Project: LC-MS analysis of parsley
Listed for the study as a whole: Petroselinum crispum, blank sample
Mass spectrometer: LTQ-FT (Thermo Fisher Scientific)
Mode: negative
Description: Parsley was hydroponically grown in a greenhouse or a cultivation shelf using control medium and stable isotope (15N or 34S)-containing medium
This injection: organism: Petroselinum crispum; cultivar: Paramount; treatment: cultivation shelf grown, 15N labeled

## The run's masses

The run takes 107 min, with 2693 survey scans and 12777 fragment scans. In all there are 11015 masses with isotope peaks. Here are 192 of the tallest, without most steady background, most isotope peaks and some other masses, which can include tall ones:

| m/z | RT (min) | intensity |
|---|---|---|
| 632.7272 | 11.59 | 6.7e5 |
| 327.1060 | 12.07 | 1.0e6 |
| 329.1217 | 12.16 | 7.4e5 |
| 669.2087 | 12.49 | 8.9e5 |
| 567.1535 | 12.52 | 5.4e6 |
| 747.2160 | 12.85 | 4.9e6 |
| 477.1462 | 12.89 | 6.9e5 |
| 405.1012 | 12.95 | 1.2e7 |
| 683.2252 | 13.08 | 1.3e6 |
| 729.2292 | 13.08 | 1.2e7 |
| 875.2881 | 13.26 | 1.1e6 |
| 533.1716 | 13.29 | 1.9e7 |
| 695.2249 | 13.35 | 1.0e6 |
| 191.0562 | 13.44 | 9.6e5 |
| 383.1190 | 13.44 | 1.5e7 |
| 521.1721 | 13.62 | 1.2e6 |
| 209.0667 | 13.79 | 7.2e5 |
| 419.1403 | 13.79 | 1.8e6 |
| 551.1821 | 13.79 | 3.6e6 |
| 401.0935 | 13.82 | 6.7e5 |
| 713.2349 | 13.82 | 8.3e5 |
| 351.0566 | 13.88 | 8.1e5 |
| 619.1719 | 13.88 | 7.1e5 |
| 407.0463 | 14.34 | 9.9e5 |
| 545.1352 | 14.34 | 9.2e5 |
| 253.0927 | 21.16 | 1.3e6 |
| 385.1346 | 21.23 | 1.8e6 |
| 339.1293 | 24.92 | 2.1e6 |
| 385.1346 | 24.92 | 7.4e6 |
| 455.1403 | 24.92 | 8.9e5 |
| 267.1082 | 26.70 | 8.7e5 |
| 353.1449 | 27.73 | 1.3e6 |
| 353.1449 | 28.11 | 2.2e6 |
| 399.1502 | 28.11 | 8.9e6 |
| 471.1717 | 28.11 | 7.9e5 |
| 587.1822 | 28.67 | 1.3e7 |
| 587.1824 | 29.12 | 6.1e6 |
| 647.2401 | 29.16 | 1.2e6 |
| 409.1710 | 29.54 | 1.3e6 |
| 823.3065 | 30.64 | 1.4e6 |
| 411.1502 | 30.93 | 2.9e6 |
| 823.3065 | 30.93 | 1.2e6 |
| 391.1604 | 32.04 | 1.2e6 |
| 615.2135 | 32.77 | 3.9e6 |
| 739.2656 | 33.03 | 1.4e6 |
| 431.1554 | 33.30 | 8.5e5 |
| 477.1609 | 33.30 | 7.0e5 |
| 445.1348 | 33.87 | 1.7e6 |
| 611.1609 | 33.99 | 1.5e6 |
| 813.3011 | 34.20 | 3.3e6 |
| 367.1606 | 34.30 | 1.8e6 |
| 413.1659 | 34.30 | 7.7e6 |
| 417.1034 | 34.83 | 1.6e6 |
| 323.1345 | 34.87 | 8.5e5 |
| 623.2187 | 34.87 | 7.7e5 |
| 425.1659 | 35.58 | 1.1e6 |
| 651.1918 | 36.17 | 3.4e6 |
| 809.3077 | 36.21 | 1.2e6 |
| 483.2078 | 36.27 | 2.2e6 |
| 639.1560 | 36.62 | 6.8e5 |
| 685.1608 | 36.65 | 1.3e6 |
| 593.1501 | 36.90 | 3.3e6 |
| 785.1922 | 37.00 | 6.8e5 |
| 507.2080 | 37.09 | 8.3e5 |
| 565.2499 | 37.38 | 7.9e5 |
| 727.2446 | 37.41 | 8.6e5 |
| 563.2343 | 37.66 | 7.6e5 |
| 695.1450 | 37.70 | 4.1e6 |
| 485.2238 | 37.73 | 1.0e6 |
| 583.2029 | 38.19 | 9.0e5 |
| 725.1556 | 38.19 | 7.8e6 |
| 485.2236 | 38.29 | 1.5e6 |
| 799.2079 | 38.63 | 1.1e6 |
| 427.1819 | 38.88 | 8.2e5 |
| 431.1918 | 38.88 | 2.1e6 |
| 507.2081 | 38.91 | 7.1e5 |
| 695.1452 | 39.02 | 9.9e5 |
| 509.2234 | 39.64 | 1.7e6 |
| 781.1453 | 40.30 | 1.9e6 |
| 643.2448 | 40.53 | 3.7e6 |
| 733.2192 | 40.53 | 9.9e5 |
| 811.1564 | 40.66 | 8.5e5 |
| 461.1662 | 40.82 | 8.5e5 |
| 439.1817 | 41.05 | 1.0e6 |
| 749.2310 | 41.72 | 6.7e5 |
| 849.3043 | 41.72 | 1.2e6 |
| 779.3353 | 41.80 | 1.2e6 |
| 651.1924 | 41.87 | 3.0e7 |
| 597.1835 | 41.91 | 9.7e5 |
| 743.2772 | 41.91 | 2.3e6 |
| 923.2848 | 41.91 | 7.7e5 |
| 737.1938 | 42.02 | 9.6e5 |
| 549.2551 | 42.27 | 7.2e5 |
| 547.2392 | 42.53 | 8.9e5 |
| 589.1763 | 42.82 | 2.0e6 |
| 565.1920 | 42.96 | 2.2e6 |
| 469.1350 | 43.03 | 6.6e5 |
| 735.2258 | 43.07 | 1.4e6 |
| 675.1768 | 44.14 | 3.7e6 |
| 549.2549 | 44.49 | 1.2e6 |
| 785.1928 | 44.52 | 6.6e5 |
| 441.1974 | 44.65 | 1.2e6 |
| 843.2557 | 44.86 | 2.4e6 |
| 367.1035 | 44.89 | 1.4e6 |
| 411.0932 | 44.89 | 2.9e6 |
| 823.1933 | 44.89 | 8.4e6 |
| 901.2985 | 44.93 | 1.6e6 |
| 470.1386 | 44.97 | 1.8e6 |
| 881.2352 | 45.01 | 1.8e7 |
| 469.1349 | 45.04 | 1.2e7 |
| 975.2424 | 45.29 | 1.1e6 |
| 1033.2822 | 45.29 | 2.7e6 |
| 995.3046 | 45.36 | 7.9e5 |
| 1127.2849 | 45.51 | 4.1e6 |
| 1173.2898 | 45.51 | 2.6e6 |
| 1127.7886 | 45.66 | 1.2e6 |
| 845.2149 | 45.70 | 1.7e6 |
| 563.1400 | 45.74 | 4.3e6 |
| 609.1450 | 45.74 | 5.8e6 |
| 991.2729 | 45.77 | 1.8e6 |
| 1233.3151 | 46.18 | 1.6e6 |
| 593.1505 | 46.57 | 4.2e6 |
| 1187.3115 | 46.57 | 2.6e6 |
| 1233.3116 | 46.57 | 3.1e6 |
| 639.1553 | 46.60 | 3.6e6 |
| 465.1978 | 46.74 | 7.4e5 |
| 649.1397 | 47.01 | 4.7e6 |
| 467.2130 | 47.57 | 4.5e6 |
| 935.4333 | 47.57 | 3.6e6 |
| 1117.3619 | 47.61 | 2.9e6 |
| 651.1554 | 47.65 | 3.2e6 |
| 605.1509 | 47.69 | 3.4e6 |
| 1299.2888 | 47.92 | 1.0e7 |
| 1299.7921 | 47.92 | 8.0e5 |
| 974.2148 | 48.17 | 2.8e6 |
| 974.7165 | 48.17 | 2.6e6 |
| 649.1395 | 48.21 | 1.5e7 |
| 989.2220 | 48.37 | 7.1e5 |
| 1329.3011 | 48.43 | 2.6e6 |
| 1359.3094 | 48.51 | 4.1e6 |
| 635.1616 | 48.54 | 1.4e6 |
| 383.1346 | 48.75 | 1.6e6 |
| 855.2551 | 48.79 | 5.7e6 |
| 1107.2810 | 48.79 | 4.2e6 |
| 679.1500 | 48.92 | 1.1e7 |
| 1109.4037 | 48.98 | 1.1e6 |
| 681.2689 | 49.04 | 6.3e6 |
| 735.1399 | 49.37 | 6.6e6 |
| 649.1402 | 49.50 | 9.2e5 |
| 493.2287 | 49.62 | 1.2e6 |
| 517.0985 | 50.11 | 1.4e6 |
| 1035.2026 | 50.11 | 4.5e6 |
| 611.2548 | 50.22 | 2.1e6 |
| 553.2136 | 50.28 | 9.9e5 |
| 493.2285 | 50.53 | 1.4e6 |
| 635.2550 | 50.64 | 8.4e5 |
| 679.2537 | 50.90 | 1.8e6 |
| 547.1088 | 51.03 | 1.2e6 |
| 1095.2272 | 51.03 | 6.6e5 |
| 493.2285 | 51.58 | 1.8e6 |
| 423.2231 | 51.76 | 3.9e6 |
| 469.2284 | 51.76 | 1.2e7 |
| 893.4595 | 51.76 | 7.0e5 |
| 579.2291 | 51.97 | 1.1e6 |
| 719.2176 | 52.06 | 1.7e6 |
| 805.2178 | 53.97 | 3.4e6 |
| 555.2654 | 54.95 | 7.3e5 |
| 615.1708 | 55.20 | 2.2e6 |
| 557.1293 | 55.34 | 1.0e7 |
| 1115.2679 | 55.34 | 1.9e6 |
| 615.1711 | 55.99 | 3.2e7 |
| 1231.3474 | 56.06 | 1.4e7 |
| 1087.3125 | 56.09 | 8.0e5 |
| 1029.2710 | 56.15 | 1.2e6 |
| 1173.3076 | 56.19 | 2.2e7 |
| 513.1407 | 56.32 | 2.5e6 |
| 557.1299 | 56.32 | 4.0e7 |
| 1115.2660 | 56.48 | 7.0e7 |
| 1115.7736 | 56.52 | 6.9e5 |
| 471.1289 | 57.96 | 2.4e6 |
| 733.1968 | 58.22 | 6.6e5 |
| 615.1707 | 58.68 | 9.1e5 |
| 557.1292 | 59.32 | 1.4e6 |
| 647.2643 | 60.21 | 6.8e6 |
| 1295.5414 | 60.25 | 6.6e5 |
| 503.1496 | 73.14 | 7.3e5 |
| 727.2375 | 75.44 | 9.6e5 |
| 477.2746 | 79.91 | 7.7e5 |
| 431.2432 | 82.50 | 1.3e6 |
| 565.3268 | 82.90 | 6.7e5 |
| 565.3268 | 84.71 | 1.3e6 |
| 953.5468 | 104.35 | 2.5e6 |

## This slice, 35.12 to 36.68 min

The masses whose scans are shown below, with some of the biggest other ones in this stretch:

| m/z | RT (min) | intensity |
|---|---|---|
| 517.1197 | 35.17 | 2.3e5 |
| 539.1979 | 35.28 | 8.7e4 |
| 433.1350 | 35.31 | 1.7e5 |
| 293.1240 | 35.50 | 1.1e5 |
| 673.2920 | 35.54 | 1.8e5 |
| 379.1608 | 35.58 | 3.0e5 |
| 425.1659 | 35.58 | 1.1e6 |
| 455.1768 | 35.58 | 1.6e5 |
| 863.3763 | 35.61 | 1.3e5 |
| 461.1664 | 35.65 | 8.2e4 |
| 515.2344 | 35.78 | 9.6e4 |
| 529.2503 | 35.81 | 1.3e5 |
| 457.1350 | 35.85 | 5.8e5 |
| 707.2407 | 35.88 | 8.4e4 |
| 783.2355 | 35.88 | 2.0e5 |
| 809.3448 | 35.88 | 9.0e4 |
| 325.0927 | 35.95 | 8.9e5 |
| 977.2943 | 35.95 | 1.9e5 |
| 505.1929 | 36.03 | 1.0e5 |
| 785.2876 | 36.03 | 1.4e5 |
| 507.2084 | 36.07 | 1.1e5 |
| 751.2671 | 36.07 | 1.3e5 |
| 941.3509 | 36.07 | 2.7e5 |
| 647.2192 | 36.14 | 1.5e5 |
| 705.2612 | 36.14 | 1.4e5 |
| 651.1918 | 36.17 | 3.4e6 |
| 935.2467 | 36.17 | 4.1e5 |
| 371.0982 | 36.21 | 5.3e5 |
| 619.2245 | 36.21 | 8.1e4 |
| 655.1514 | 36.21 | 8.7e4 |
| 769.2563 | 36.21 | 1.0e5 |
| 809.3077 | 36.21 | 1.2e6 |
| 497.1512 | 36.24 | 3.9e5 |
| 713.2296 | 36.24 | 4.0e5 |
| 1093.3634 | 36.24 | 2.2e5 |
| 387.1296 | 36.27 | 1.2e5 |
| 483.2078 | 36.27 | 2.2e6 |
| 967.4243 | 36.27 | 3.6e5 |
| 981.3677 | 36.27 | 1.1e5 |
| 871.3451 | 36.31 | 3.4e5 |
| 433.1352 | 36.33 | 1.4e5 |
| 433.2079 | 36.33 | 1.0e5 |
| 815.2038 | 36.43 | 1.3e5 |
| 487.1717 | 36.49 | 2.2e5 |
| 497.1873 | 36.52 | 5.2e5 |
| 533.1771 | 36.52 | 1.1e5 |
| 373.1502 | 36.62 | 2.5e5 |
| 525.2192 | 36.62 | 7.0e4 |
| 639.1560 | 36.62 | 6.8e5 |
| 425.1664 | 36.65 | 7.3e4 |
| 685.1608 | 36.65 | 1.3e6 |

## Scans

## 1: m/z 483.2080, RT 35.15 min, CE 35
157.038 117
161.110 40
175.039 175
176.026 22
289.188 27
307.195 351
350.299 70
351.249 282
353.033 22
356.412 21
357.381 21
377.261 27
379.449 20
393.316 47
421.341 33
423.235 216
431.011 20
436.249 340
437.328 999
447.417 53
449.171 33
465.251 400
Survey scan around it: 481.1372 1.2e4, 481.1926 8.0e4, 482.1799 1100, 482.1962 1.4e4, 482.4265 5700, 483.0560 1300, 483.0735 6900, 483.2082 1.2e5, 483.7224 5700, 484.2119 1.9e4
The ion is C20H35O13-. A better scan would help confirm this. Some main peaks are unassigned, so the spectrum may be mixed.

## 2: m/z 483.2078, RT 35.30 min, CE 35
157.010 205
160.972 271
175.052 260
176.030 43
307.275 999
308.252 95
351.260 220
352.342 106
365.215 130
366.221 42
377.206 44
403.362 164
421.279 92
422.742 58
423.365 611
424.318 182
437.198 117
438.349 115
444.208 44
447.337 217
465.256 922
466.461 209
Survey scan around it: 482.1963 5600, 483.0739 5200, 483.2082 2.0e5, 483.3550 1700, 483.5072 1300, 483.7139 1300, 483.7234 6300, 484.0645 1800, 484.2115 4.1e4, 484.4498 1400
The ion is C20H35O13-. A better scan would help confirm this. Some main peaks are unassigned, so the spectrum may be mixed.

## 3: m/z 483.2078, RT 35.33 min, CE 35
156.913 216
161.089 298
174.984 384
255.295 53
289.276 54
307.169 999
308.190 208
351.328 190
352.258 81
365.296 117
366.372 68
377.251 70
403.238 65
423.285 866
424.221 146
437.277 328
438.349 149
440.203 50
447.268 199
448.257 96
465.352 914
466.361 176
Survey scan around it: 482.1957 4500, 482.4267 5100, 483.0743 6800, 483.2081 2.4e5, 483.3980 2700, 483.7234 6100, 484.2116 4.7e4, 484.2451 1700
The ion is C20H35O13-. A better scan would help confirm this. Some main peaks are unassigned, so the spectrum may be mixed.

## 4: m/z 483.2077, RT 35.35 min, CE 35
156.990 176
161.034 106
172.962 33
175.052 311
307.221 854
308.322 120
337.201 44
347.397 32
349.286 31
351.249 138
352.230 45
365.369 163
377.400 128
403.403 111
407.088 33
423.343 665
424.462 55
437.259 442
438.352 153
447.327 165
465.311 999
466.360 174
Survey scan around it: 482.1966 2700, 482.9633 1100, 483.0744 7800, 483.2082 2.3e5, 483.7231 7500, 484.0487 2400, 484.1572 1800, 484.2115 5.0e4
The ion is C20H35O13-. A better scan would help confirm this. Some main peaks are unassigned, so the spectrum may be mixed.

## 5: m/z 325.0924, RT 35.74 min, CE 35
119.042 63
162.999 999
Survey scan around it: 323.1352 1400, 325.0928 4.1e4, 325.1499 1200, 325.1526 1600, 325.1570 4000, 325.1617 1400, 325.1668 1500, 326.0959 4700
Tentative composition C15H17O8-. Another ion of the same compound would help confirm this. Some main peaks are unassigned, so the spectrum may be mixed.

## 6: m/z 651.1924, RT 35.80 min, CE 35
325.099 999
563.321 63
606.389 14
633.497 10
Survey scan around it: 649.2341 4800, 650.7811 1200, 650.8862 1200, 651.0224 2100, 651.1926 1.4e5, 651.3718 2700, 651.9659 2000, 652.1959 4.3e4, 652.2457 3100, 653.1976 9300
The ion is C30H35O16-. A better scan would help confirm this. Some main peaks are unassigned, so the spectrum may be mixed.

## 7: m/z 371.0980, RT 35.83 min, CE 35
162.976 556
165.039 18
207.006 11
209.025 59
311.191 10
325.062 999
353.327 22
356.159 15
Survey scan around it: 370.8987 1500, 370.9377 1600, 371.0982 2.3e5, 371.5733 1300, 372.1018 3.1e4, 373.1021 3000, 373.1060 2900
Tentative composition C16H19O10-. A better scan would help confirm this. Some main peaks are unassigned, so the spectrum may be mixed.

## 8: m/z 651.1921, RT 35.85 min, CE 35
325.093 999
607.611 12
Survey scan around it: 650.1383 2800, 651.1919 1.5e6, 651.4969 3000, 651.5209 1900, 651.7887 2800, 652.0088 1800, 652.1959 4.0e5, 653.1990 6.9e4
Tentative composition C30H35O16-. A better scan would help confirm this. Estimated probability 0.78.
Peak assignments: 325.093 C15H17O8-

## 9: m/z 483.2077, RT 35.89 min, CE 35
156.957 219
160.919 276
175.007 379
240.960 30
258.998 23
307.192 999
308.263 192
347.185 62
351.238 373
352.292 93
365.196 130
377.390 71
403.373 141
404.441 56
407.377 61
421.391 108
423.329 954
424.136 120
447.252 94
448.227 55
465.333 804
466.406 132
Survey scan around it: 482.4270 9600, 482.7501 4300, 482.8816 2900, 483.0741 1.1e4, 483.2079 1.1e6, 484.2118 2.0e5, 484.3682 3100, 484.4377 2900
Tentative composition C20H35O13-. A better scan would help confirm this. Some main peaks are unassigned, so the spectrum may be mixed.

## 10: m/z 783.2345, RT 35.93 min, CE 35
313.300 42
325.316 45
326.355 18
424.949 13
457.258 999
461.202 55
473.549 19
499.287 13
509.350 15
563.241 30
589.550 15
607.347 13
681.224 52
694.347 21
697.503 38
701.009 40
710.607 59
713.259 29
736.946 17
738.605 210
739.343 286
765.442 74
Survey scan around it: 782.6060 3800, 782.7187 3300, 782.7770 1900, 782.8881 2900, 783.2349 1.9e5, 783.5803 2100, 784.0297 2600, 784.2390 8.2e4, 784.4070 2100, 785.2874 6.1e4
Tentative composition C35H43O20-. Estimated probability 0.57.
Peak assignments: 461.202 C21H33O11-; 457.258 C27H37O6-

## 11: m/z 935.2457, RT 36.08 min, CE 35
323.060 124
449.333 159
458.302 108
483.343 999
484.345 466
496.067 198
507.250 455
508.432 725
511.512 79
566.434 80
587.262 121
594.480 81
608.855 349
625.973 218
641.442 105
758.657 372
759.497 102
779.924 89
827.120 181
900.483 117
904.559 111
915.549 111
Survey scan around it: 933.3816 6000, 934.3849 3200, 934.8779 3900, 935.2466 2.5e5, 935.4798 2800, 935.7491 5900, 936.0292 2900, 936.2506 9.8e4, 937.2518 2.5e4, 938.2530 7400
Tentative composition C42H47O24-. A better scan would help confirm this. Some main peaks are unassigned, so the spectrum may be mixed.

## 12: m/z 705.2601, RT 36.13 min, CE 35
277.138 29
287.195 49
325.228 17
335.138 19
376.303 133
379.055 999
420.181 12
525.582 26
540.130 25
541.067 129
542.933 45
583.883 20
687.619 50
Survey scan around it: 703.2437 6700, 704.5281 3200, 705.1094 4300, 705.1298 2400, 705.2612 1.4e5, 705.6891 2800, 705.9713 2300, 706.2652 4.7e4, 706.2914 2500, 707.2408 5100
Tentative composition C31H45O18-. Another ion of the same compound would help confirm this.

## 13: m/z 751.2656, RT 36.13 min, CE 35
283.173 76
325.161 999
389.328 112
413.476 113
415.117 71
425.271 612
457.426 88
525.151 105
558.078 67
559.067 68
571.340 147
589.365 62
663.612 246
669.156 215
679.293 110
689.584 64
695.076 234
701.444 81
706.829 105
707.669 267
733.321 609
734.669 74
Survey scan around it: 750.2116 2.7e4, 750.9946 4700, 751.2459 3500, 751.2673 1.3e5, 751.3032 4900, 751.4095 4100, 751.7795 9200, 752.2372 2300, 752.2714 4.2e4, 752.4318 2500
Tentative composition C32H47O20-. Some main peaks are unassigned, so the spectrum may be mixed.

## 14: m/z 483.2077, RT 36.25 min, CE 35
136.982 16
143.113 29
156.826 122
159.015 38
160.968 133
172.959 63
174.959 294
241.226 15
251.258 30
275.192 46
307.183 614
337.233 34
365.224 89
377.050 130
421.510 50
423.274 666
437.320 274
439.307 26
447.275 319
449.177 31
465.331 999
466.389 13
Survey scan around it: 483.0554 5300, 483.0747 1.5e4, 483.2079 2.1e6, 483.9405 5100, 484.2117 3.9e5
The ion is C20H35O13-. A better scan would help confirm this. Some main peaks are unassigned, so the spectrum may be mixed.

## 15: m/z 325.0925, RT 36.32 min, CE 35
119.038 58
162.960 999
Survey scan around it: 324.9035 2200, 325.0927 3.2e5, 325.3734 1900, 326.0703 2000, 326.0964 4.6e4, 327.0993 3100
Tentative composition C15H17O8-. Another ion of the same compound would help confirm this. Some main peaks are unassigned, so the spectrum may be mixed.

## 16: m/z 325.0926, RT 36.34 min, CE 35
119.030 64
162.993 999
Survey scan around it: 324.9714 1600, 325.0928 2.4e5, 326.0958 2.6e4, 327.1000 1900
Tentative composition C15H17O8-. Another ion of the same compound would help confirm this. Some main peaks are unassigned, so the spectrum may be mixed.

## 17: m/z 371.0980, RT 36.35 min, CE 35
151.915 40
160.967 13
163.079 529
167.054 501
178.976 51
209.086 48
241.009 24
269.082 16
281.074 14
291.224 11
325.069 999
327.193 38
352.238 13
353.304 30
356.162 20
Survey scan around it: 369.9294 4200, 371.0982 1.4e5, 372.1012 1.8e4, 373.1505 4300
Tentative composition C16H19O10-. A better scan would help confirm this. Some main peaks are unassigned, so the spectrum may be mixed.

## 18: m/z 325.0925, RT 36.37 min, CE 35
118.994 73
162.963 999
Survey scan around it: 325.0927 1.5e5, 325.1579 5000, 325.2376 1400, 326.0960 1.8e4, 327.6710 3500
Tentative composition C15H17O8-. Another ion of the same compound would help confirm this. Some main peaks are unassigned, so the spectrum may be mixed.

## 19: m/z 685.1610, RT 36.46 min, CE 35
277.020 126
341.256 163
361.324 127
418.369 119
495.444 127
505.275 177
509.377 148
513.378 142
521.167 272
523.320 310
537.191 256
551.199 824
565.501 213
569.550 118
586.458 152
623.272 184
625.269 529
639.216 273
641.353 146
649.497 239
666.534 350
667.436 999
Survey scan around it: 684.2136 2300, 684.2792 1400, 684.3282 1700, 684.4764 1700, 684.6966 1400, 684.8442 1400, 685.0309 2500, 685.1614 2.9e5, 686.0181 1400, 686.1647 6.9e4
Tentative composition C29H33O19-. A better scan would help confirm this. Some main peaks are unassigned, so the spectrum may be mixed.

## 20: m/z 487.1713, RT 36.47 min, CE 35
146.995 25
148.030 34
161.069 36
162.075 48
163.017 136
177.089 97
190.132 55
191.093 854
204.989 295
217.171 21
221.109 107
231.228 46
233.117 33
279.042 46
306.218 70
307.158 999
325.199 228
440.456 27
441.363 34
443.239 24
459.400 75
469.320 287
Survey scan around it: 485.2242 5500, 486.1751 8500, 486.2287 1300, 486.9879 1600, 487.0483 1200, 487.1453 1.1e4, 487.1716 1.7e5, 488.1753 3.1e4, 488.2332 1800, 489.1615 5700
Unassigned.

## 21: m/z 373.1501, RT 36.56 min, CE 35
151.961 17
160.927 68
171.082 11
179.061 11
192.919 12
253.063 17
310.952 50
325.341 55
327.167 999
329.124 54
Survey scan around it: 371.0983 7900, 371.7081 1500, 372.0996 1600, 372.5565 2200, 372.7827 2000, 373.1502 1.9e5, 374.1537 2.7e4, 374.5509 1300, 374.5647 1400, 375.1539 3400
Tentative composition C17H25O9-. A better scan would help confirm this. Some main peaks are unassigned, so the spectrum may be mixed.

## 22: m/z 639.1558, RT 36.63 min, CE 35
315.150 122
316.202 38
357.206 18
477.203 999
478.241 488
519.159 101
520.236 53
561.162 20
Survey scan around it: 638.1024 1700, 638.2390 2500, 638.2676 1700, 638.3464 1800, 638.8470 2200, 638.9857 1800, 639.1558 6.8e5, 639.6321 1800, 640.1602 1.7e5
Tentative composition C28H31O17-. Another ion of the same compound would help confirm this. Some main peaks are unassigned, so the spectrum may be mixed.

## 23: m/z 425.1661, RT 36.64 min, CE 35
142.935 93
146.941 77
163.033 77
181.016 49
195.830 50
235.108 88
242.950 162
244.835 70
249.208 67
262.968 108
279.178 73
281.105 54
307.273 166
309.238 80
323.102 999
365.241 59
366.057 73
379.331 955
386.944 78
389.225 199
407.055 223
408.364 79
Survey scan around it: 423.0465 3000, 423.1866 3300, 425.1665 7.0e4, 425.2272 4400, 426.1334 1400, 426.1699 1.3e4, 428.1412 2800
Tentative composition C17H29O12-. Some main peaks are unassigned, so the spectrum may be mixed.

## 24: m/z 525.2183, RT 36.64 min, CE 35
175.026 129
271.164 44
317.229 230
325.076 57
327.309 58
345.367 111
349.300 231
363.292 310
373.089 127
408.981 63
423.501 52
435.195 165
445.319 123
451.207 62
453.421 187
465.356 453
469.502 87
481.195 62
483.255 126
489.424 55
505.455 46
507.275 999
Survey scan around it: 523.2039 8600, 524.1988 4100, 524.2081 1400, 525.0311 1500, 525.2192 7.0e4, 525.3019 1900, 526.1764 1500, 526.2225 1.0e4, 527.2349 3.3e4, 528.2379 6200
Tentative composition C22H37O14-. Another ion of the same compound would help confirm this. Some main peaks are unassigned, so the spectrum may be mixed.

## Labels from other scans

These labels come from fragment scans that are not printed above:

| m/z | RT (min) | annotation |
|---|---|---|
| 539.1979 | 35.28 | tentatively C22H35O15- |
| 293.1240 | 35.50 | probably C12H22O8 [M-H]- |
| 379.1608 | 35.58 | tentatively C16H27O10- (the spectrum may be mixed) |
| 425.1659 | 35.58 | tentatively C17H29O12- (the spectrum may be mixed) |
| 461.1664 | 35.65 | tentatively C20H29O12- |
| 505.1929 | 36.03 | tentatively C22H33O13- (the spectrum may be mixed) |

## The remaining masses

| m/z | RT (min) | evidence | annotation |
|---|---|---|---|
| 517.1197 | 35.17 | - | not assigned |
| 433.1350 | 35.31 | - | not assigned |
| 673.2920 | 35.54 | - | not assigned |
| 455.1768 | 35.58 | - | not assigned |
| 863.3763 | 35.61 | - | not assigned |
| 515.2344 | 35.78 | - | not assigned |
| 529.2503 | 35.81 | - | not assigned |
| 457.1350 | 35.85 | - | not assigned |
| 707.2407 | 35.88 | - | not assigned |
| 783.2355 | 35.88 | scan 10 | tentatively C35H43O20- |
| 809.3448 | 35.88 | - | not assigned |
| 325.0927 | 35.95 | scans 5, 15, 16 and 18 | tentatively C15H17O8- (the spectrum may be mixed) |
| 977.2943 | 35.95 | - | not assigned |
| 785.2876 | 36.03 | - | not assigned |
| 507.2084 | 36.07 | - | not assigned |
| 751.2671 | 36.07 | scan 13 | tentatively C32H47O20- (the spectrum may be mixed) |
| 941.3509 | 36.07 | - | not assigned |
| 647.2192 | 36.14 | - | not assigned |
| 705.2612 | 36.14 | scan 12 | tentatively C31H45O18- |
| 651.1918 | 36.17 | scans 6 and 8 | probably C30H35O16- (the spectrum may be mixed) |
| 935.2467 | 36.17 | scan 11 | tentatively C42H47O24- (the spectrum may be mixed) |
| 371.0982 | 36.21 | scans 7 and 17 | tentatively C16H19O10- (the spectrum may be mixed) |
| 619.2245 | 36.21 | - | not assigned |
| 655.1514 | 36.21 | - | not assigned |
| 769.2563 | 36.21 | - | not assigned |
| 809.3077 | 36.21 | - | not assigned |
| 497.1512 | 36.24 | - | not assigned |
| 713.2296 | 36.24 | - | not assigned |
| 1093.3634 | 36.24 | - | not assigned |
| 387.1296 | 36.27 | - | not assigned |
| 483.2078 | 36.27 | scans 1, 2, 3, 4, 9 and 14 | probably C20H35O13- (the spectrum may be mixed) |
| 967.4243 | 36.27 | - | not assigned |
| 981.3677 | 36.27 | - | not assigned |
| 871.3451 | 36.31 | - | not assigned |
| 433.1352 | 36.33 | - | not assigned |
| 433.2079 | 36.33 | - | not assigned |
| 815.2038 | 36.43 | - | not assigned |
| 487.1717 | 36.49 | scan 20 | not assigned |
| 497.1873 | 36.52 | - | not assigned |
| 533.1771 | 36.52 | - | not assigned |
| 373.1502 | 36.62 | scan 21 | tentatively C17H25O9- (the spectrum may be mixed) |
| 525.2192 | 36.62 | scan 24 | tentatively C22H37O14- (the spectrum may be mixed) |
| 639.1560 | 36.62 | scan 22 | tentatively C28H31O17- (the spectrum may be mixed) |
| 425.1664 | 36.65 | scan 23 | tentatively C17H29O12- (the spectrum may be mixed) |
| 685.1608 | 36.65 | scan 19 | tentatively C29H33O19- (the spectrum may be mixed) |